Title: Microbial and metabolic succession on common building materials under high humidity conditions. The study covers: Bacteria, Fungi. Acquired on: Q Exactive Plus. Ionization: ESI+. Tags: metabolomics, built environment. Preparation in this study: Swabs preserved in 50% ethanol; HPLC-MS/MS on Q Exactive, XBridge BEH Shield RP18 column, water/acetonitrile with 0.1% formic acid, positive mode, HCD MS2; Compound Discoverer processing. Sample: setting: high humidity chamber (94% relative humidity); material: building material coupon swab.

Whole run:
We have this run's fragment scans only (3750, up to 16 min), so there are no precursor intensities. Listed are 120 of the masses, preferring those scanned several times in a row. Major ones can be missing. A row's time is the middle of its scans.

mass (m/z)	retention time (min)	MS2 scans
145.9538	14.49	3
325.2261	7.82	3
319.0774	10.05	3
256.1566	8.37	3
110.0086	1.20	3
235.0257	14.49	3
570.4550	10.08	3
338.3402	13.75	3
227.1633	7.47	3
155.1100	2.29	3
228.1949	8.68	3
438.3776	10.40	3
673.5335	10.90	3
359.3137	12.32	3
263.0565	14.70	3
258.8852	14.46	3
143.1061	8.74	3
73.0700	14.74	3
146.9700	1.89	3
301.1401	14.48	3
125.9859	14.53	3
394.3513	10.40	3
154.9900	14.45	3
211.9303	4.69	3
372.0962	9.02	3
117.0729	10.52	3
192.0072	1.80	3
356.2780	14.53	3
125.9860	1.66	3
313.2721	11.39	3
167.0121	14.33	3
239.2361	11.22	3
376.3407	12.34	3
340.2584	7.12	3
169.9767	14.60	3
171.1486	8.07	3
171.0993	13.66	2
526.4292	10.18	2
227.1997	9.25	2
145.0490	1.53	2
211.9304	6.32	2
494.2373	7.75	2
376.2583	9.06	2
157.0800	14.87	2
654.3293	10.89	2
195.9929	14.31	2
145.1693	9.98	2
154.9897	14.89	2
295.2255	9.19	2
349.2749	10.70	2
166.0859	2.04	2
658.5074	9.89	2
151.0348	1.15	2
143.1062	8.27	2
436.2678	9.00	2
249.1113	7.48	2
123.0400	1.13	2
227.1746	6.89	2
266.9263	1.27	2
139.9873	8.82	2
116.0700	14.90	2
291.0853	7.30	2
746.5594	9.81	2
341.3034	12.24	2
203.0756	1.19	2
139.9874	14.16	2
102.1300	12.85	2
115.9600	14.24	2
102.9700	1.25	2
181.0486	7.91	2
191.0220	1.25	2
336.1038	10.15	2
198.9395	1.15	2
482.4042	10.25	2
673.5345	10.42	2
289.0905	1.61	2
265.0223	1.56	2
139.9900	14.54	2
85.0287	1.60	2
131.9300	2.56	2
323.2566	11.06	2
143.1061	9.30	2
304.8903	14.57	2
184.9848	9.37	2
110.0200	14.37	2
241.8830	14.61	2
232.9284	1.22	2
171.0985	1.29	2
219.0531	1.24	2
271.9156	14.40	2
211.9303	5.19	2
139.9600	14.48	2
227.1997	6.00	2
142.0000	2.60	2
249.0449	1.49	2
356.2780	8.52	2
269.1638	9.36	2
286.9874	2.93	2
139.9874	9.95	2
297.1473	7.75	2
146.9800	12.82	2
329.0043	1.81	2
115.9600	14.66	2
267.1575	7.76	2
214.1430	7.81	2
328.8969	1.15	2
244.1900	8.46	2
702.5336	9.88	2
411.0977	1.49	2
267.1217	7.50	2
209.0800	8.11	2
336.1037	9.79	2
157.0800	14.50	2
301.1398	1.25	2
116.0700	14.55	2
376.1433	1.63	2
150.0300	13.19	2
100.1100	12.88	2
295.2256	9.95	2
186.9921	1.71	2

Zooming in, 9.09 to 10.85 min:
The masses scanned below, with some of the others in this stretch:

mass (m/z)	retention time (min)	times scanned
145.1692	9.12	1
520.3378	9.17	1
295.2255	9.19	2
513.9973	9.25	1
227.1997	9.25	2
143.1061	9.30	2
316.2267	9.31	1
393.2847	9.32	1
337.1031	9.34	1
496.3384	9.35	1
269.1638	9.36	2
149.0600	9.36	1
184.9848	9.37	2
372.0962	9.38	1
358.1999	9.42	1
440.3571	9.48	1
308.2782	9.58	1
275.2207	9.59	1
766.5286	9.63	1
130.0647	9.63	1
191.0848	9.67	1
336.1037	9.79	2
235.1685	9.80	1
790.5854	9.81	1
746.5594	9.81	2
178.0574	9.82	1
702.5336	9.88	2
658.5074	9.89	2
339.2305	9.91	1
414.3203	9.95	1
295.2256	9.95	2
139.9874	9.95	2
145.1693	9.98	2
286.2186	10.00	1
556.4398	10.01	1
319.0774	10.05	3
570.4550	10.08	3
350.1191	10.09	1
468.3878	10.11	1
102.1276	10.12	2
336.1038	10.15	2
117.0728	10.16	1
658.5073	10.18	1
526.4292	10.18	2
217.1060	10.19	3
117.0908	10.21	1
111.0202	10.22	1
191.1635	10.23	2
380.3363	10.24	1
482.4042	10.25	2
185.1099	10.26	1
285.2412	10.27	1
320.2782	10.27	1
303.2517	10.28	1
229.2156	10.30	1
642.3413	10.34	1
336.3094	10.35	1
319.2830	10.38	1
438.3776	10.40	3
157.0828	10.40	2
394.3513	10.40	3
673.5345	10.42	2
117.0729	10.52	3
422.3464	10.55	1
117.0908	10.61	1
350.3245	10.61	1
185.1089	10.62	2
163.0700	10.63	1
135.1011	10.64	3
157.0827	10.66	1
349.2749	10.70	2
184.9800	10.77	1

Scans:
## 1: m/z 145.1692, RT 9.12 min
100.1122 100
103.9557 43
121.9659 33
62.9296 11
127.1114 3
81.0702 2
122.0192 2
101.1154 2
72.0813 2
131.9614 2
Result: C8H21N2+; most likely C8H20N2 as [M+H]+. No structure assigned. Likely class: Organonitrogen compounds.
Peaks:
100.1122 = C6H14N+ (loss of C2H7N)
Structure candidates for C8H20N2 [M+H]+, most likely first:
N,N'-diethylbutane-1,4-diamine, CCNCCCCNCC (0.19)
something else (0.81)

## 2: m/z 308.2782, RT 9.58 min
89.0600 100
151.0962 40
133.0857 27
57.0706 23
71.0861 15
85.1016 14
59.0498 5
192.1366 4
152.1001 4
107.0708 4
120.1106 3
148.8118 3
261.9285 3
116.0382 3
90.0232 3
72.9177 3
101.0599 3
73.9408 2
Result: C16H38NO4+; most likely C16H34O4 as [M+NH4]+. No structure assigned. Likely class: Organooxygen compounds.
Peaks:
57.0706 = C4H9+
59.0498 = C3H7O+
71.0861 = C5H11+
85.1016 = C6H13+
151.0962 = C6H15O4+ (loss of C10H23N)
Structure candidates for C16H34O4 [M+NH4]+, most likely first:
2-[2-(2-decoxyethoxy)ethoxy]ethanol, CCCCCCCCCCOCCOCCOCCO (0.49)
2-[2-[2-(8-methylnonoxy)ethoxy]ethoxy]ethanol, CC(C)CCCCCCCOCCOCCOCCO (0.14)
2-[2-[2-(3-methylnonoxy)ethoxy]ethoxy]ethanol, CCCCCCC(C)CCOCCOCCOCCO (0.06)
2-[2-[2-(7-methylnonoxy)ethoxy]ethoxy]ethanol, CCC(C)CCCCCCOCCOCCOCCO (0.04)
something else (0.27)

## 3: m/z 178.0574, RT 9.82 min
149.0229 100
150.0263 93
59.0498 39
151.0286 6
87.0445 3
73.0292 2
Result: Precursor loses C2H4 to 150.0263.

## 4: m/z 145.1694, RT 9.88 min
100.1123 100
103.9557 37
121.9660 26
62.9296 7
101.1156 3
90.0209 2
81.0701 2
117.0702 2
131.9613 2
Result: C8H21N2+; most likely C8H20N2 as [M+H]+. No structure assigned.
Peaks:
100.1123 = C6H14N+ (loss of C2H7N)
Structure candidates for C8H20N2 [M+H]+, most likely first:
N,N'-diethylbutane-1,4-diamine, CCNCCCCNCC (0.19)
something else (0.81)

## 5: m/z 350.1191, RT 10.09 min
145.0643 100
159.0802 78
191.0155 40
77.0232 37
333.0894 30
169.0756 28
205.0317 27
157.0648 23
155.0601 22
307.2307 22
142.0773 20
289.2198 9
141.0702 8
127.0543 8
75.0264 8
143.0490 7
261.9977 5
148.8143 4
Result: C21H20NO2S+; most likely C21H16O2S as [M+NH4]+. No structure assigned.
Peaks:
75.0264 = C3H7S+
127.0543 = C10H7+
141.0702 = C11H9+
142.0773 = C11H10+•
143.0490 = C10H7O+
145.0643 = C10H9O+
157.0648 = C11H9O+ (loss of C10H11NOS)
159.0802 = C11H11O+ (loss of C10H9NOS)
191.0155 = C10H7O2S+ (loss of C11H13N)
205.0317 = C11H9O2S+ (loss of C10H11N)
Structure candidates for C21H16O2S [M+NH4]+, most likely first:
Cc1ccc(S(=O)(=O)c2cccc3ccccc23)c2ccccc12 (in silico) (0.08)
Cc1ccc2cc(S(=O)(=O)c3ccc4ccccc4c3)ccc2c1 (in silico) (0.06)
something else (0.86)

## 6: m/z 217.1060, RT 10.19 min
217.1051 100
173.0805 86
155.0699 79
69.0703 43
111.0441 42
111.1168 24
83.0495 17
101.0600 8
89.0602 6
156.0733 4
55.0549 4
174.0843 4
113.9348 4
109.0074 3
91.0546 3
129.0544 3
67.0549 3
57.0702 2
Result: Tentatively Lactone G (AA-DEG), O=C1CCCCC(=O)OCCOCCO1 (C10H16O5, [M+H]+).
Peaks:
55.0549 = C4H7+ (loss of C6H10O5)
69.0703 = C5H9+ (loss of C5H8O5)
83.0495 = C5H7O+ (loss of C5H10O4)
89.0602 = C4H9O2+ (loss of C6H8O3)
101.0600 = C5H9O2+ (loss of C5H8O3)
111.0441 = C6H7O2+ (loss of C4H10O3)
111.1168 = C8H15+ (loss of C2H2O5)
155.0699 = C8H11O3+ (loss of C2H6O2)
173.0805 = C8H13O4+ (loss of C2H4O)
217.1051 = C10H17O5+ precursor
Structure candidates, most likely first:
Lactone G (AA-DEG), O=C1CCCCC(=O)OCCOCCO1 as [M+H]+ (0.67)
bis(2-hydroxyethyl) hexanedioate, O=C(CCCCC(=O)OCCO)OCCO as [M+H-H2O]+ (0.07)
6-[2-(2-hydroxyethoxy)ethoxy]-6-oxohexanoic acid, O=C(O)CCCCC(=O)OCCOCCO as [M+H-H2O]+ (0.06)
something else (0.20)

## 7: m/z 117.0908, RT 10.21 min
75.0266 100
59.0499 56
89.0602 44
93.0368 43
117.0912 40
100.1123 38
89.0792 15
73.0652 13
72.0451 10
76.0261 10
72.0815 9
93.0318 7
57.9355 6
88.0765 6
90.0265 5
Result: The ion is C6H13O2+. This scan alone may not settle the call. Some main peaks are unassigned, so the spectrum may be mixed.

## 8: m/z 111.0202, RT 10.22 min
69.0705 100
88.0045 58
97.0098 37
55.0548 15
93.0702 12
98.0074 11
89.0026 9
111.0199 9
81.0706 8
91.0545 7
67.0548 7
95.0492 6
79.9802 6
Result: No annotation.

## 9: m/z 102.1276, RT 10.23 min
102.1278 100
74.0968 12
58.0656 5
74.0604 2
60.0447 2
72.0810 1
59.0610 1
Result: C6H16N+; most likely C6H15N as [M+H]+. No structure assigned. Likely class: Organonitrogen compounds.
Peaks:
58.0656 = C3H8N+ (loss of C3H8)
72.0810 = C4H10N+ (loss of C2H6)
74.0968 = C4H12N+ (loss of C2H4)
102.1278 = C6H16N+ precursor
Structure candidates for C6H15N [M+H]+, most likely first:
Triethylamine, CCN(CC)CC (0.58)
something else (0.42)

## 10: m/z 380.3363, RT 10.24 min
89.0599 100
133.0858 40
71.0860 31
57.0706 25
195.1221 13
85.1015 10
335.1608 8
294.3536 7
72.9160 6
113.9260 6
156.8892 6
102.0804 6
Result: Likely 3,6,9,12-Tetraoxatetracosan-1-ol, CCCCCCCCCCCCOCCOCCOCCOCCO or a close isomer (C20H42O5, [M+NH4]+).
Peaks:
57.0706 = C4H9+
71.0860 = C5H11+
85.1015 = C6H13+
195.1221 = C8H19O5+ (loss of C12H27N)

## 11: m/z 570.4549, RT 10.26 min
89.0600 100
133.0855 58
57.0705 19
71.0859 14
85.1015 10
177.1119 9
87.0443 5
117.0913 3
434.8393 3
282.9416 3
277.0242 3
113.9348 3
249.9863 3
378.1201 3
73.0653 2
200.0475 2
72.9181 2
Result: [M+NH4]+ of C29H60O9; a weak lead is CCCCCCCCCCCCCOCCOCCOCCOCCOCCOCCOCCOCCO or something close to it.
Peaks:
57.0705 = C4H9+
71.0859 = C5H11+
85.1015 = C6H13+
87.0443 = C4H7O2+
89.0600 = C4H9O2+
133.0855 = C6H13O3+
177.1119 = C8H17O4+

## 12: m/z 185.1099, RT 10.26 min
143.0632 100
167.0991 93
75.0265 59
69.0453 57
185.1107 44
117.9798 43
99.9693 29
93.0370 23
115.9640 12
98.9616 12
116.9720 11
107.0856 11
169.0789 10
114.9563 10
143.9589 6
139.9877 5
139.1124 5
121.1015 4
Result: Precursor loses H2O to 167.0991, C3H6 to 143.0632. Fragments with one fitting formula: 107.0856 C8H11+, 69.0453 C3H5N2+.

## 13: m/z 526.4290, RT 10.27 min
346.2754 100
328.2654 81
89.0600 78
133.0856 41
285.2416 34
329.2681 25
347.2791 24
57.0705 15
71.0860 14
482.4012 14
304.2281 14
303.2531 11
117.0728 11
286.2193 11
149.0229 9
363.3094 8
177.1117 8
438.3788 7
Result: The ion is C27H60NO8+. This scan alone may not settle the call. Some main peaks are unassigned, so the spectrum may be mixed.

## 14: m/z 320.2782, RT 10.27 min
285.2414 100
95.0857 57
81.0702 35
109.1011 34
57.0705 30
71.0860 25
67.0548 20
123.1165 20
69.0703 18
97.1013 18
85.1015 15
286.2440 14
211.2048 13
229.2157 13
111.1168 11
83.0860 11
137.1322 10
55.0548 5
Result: C17H38NO4+; most likely C17H34O4 as [M+NH4]+. No structure assigned. Likely class: Glycerolipids.
Peaks:
55.0548 = C4H7+
57.0705 = C4H9+
67.0548 = C5H7+
69.0703 = C5H9+
71.0860 = C5H11+
81.0702 = C6H9+
83.0860 = C6H11+
85.1015 = C6H13+
95.0857 = C7H11+
97.1013 = C7H13+
109.1011 = C8H13+
111.1168 = C8H15+
123.1165 = C9H15+
137.1322 = C10H17+
211.2048 = C14H27O+
229.2157 = C14H29O2+ (loss of C3H9NO2)
285.2414 = C17H33O3+ (loss of H2O + NH3)

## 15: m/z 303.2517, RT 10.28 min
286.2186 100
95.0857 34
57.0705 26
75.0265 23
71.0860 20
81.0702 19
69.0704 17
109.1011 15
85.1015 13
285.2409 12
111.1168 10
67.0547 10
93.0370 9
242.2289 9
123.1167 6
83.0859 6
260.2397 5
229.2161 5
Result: Comes out with scan 14, and together they fit one molecule, C17H34O4, as [M+NH4]+ there and [M+H]+ here. So this ion is probably C17H35O4+.
Peaks:
57.0705 = C4H9+
67.0547 = C5H7+
69.0704 = C5H9+
71.0860 = C5H11+
81.0702 = C6H9+
83.0859 = C6H11+
85.1015 = C6H13+
95.0857 = C7H11+
109.1011 = C8H13+
111.1168 = C8H15+ (loss of C9H20O4)
123.1167 = C9H15+
229.2161 = C14H29O2+ (loss of C3H6O2)
285.2409 = C17H33O3+ (loss of H2O)

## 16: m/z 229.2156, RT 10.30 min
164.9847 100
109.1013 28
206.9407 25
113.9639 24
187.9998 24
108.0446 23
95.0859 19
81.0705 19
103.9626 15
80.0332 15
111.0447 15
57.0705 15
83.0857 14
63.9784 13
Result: C14H29O2+; most likely C14H28O2 as [M+H]+. No structure assigned.

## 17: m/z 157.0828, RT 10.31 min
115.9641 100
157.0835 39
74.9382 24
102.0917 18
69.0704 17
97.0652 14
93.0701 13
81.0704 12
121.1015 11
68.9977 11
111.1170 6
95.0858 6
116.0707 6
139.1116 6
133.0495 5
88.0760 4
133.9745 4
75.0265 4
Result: Ion formula probably C6H14NaO3+. Another ion of the same compound would help confirm this. Some main peaks are unassigned, so the spectrum may be mixed.

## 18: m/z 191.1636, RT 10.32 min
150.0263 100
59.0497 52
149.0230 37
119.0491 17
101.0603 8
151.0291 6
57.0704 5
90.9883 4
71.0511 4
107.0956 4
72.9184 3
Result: Ion formula probably C10H23O3+. Some main peaks are unassigned, so the spectrum may be mixed.

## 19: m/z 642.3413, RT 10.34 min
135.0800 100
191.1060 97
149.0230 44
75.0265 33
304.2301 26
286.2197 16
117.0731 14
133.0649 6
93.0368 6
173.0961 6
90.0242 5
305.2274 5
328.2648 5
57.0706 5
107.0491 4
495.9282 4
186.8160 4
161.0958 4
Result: C39H48NO7+; most likely C39H44O7 as [M+NH4]+. No structure assigned.
Peaks:
57.0706 = C4H9+
107.0491 = C7H7O+
133.0649 = C9H9O+
135.0800 = C9H11O+
149.0230 = C8H5O3+
173.0961 = C12H13O+
191.1060 = C12H15O2+
305.2274 = C23H29+
328.2648 = C22H34NO+
Structure candidates for C39H44O7 [M+NH4]+, most likely first:
CC(C)(c1ccc(OCC(O)COc2ccc(C(C)(C)c3ccc(OCC4CO4)cc3)cc2)cc1)c1ccc(OCC2CO2)cc1 (0.15)
something else (0.85)

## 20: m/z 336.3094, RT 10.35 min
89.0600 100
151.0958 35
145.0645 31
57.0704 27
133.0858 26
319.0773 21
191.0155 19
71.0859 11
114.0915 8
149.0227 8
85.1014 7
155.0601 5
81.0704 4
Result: [M+NH4]+ of C18H38O4; a weak lead is Triethylene Glycol Monododecyl Ether, CCCCCCCCCCCCOCCOCCOCCO or something close to it.
Peaks:
57.0704 = C4H9+
71.0859 = C5H11+
81.0704 = C6H9+
85.1014 = C6H13+
151.0958 = C6H15O4+ (loss of C12H27N)

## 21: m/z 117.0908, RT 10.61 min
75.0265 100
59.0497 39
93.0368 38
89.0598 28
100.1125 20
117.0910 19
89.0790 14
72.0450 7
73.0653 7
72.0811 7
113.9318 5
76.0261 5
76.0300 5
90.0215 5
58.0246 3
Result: The ion is C6H13O2+. This scan alone may not settle the call. Some main peaks are unassigned, so the spectrum may be mixed.

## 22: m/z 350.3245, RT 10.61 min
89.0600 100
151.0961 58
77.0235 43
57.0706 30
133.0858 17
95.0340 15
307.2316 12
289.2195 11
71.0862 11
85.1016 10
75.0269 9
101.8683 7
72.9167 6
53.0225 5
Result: [M+NH4]+ of C19H40O4; a weak lead is 2-[2-(2-tridecoxyethoxy)ethoxy]ethanol, CCCCCCCCCCCCCOCCOCCOCCO or something close to it.
Peaks:
57.0706 = C4H9+
71.0862 = C5H11+
77.0235 = C2H5O3+
85.1016 = C6H13+
95.0340 = C2H7O4+
151.0961 = C6H15O4+ (loss of C13H29N)

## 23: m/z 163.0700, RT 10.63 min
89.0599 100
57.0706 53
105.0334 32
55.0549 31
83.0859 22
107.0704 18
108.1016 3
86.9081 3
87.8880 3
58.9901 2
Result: Fragments with one fitting formula: 107.0704 C4H11O3+, 89.0599 C4H9O2+.

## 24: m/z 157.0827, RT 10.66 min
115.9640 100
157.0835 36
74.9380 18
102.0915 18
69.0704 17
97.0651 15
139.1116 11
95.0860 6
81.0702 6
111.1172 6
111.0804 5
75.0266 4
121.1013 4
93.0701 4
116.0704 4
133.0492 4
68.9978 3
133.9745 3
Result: The ion is C6H14NaO3+. Another ion of the same compound would help confirm this. Some main peaks are unassigned, so the spectrum may be mixed.

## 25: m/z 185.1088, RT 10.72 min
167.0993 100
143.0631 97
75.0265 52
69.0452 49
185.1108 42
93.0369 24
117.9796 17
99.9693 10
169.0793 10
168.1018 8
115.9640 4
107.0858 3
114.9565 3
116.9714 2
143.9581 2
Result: Precursor loses H2O to 167.0993, C3H6 to 143.0631.

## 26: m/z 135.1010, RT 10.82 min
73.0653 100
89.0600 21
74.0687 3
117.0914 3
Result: [M+H]+ of C6H14O3, probably 2-(2-Ethoxyethoxy)ethanol, CCOCCOCCO.
Peaks:
73.0653 = C4H9O+ (*CCOCC)
89.0600 = C4H9O2+ (loss of C2H6O)
Structure candidates for C6H14O3 [M+H]+, most likely first:
2-(2-Ethoxyethoxy)ethanol, CCOCCOCCO (0.80)
something else (0.20)

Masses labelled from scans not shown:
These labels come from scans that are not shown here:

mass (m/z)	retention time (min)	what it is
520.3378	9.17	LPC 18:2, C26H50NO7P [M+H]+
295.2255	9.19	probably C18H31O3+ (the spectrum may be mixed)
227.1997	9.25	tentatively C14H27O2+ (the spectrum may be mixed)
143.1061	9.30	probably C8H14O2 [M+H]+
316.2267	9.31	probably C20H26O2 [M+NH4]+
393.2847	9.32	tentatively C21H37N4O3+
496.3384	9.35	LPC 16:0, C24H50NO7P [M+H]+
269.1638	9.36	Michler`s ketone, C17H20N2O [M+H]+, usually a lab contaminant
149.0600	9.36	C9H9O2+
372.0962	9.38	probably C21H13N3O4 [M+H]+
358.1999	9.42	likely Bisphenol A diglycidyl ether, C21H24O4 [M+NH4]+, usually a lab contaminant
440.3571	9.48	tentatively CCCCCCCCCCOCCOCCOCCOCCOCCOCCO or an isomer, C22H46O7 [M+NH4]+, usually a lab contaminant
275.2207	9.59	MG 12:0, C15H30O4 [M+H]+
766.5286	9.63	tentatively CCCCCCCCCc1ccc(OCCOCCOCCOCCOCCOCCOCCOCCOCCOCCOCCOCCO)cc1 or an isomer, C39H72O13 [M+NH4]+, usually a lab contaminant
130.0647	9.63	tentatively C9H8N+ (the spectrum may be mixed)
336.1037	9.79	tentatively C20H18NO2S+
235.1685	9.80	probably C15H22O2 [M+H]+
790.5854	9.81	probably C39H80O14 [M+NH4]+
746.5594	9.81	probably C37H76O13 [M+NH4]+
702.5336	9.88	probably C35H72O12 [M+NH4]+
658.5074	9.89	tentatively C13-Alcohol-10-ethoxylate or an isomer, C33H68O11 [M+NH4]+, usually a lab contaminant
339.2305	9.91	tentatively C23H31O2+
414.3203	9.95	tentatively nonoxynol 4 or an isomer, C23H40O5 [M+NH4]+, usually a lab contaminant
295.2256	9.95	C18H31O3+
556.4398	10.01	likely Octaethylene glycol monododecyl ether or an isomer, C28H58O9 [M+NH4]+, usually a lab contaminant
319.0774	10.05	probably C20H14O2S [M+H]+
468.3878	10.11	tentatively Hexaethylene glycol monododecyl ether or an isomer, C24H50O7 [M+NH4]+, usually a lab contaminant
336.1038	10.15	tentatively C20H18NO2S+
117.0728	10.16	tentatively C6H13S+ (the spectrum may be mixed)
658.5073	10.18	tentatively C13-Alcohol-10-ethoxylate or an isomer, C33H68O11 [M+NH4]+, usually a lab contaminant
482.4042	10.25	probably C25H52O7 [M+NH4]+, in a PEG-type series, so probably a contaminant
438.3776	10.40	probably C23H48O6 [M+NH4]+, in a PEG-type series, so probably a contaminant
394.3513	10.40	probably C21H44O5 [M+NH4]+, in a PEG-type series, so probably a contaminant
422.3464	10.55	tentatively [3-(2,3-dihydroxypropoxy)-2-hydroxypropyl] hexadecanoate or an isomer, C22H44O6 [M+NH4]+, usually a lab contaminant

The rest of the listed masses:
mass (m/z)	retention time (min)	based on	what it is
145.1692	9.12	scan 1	probably C8H20N2 [M+H]+
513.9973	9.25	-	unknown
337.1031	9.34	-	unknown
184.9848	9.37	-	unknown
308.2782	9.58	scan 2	probably C16H34O4 [M+NH4]+
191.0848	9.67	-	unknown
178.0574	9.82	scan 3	unknown
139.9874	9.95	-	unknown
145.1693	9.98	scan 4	probably C8H20N2 [M+H]+
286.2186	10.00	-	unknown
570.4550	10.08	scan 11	tentatively CCCCCCCCCCCCCOCCOCCOCCOCCOCCOCCOCCOCCO or an isomer, C29H60O9 [M+NH4]+, usually a lab contaminant
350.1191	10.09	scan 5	probably C21H16O2S [M+NH4]+
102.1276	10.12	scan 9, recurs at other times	probably C6H15N [M+H]+ (perhaps background, or a peak's tail)
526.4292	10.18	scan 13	probably C27H60NO8+ (the spectrum may be mixed), in a PEG-type series, so probably a contaminant
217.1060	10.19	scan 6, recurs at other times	tentatively Lactone G (AA-DEG), C10H16O5 [M+H]+, usually a lab contaminant (perhaps background, or a peak's tail)
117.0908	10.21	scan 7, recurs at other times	probably C6H13O2+ (the spectrum may be mixed) (perhaps background, or a peak's tail)
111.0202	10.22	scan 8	unknown
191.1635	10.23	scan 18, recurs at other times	tentatively C10H23O3+ (the spectrum may be mixed) (perhaps background, or a peak's tail)
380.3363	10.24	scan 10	likely 3,6,9,12-Tetraoxatetracosan-1-ol or an isomer, C20H42O5 [M+NH4]+, usually a lab contaminant
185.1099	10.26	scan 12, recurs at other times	unknown (perhaps background, or a peak's tail)
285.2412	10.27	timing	probably [M+H-H2O]+ of the molecule that gives 320.2782 (C17H34O4)
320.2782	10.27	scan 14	probably C17H34O4 [M+NH4]+
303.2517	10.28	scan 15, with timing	probably [M+H]+ of the molecule that gives 320.2782 (C17H34O4)
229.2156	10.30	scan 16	probably C14H28O2 [M+H]+
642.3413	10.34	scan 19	probably C39H44O7 [M+NH4]+
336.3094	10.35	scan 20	tentatively Triethylene Glycol Monododecyl Ether or an isomer, C18H38O4 [M+NH4]+, usually a lab contaminant
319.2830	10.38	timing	probably [M+H]+ of the molecule that gives 336.3094 (tentatively Triethylene Glycol Monododecyl Ether or an isomer), usually a lab contaminant
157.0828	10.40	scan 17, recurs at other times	tentatively C6H14NaO3+ (the spectrum may be mixed) (perhaps background, or a peak's tail)
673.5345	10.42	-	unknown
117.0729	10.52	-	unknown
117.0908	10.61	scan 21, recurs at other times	probably C6H13O2+ (the spectrum may be mixed) (perhaps background, or a peak's tail)
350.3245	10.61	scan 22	tentatively 2-[2-(2-tridecoxyethoxy)ethoxy]ethanol or an isomer, C19H40O4 [M+NH4]+, usually a lab contaminant
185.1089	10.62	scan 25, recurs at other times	unknown (perhaps background, or a peak's tail)
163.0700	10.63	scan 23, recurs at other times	unknown (perhaps background, or a peak's tail)
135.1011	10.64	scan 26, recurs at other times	likely 2-(2-Ethoxyethoxy)ethanol, C6H14O3 [M+H]+, usually a lab contaminant (perhaps background, or a peak's tail)
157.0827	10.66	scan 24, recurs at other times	probably C6H14NaO3+ (the spectrum may be mixed) (perhaps background, or a peak's tail)
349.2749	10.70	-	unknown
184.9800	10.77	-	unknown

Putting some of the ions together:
- At 10.27 min, 3 masses probably come from one molecule, C17H34O4: 320.2782 [M+NH4]+, 303.2517 [M+H]+ and 285.2412 [M+H-H2O]+.
- At 10.35 min, 2 masses probably come from one molecule, tentatively Triethylene Glycol Monododecyl Ether or an isomer (C18H38O4), usually a lab contaminant: 336.3094 [M+NH4]+ and 319.2830 [M+H]+.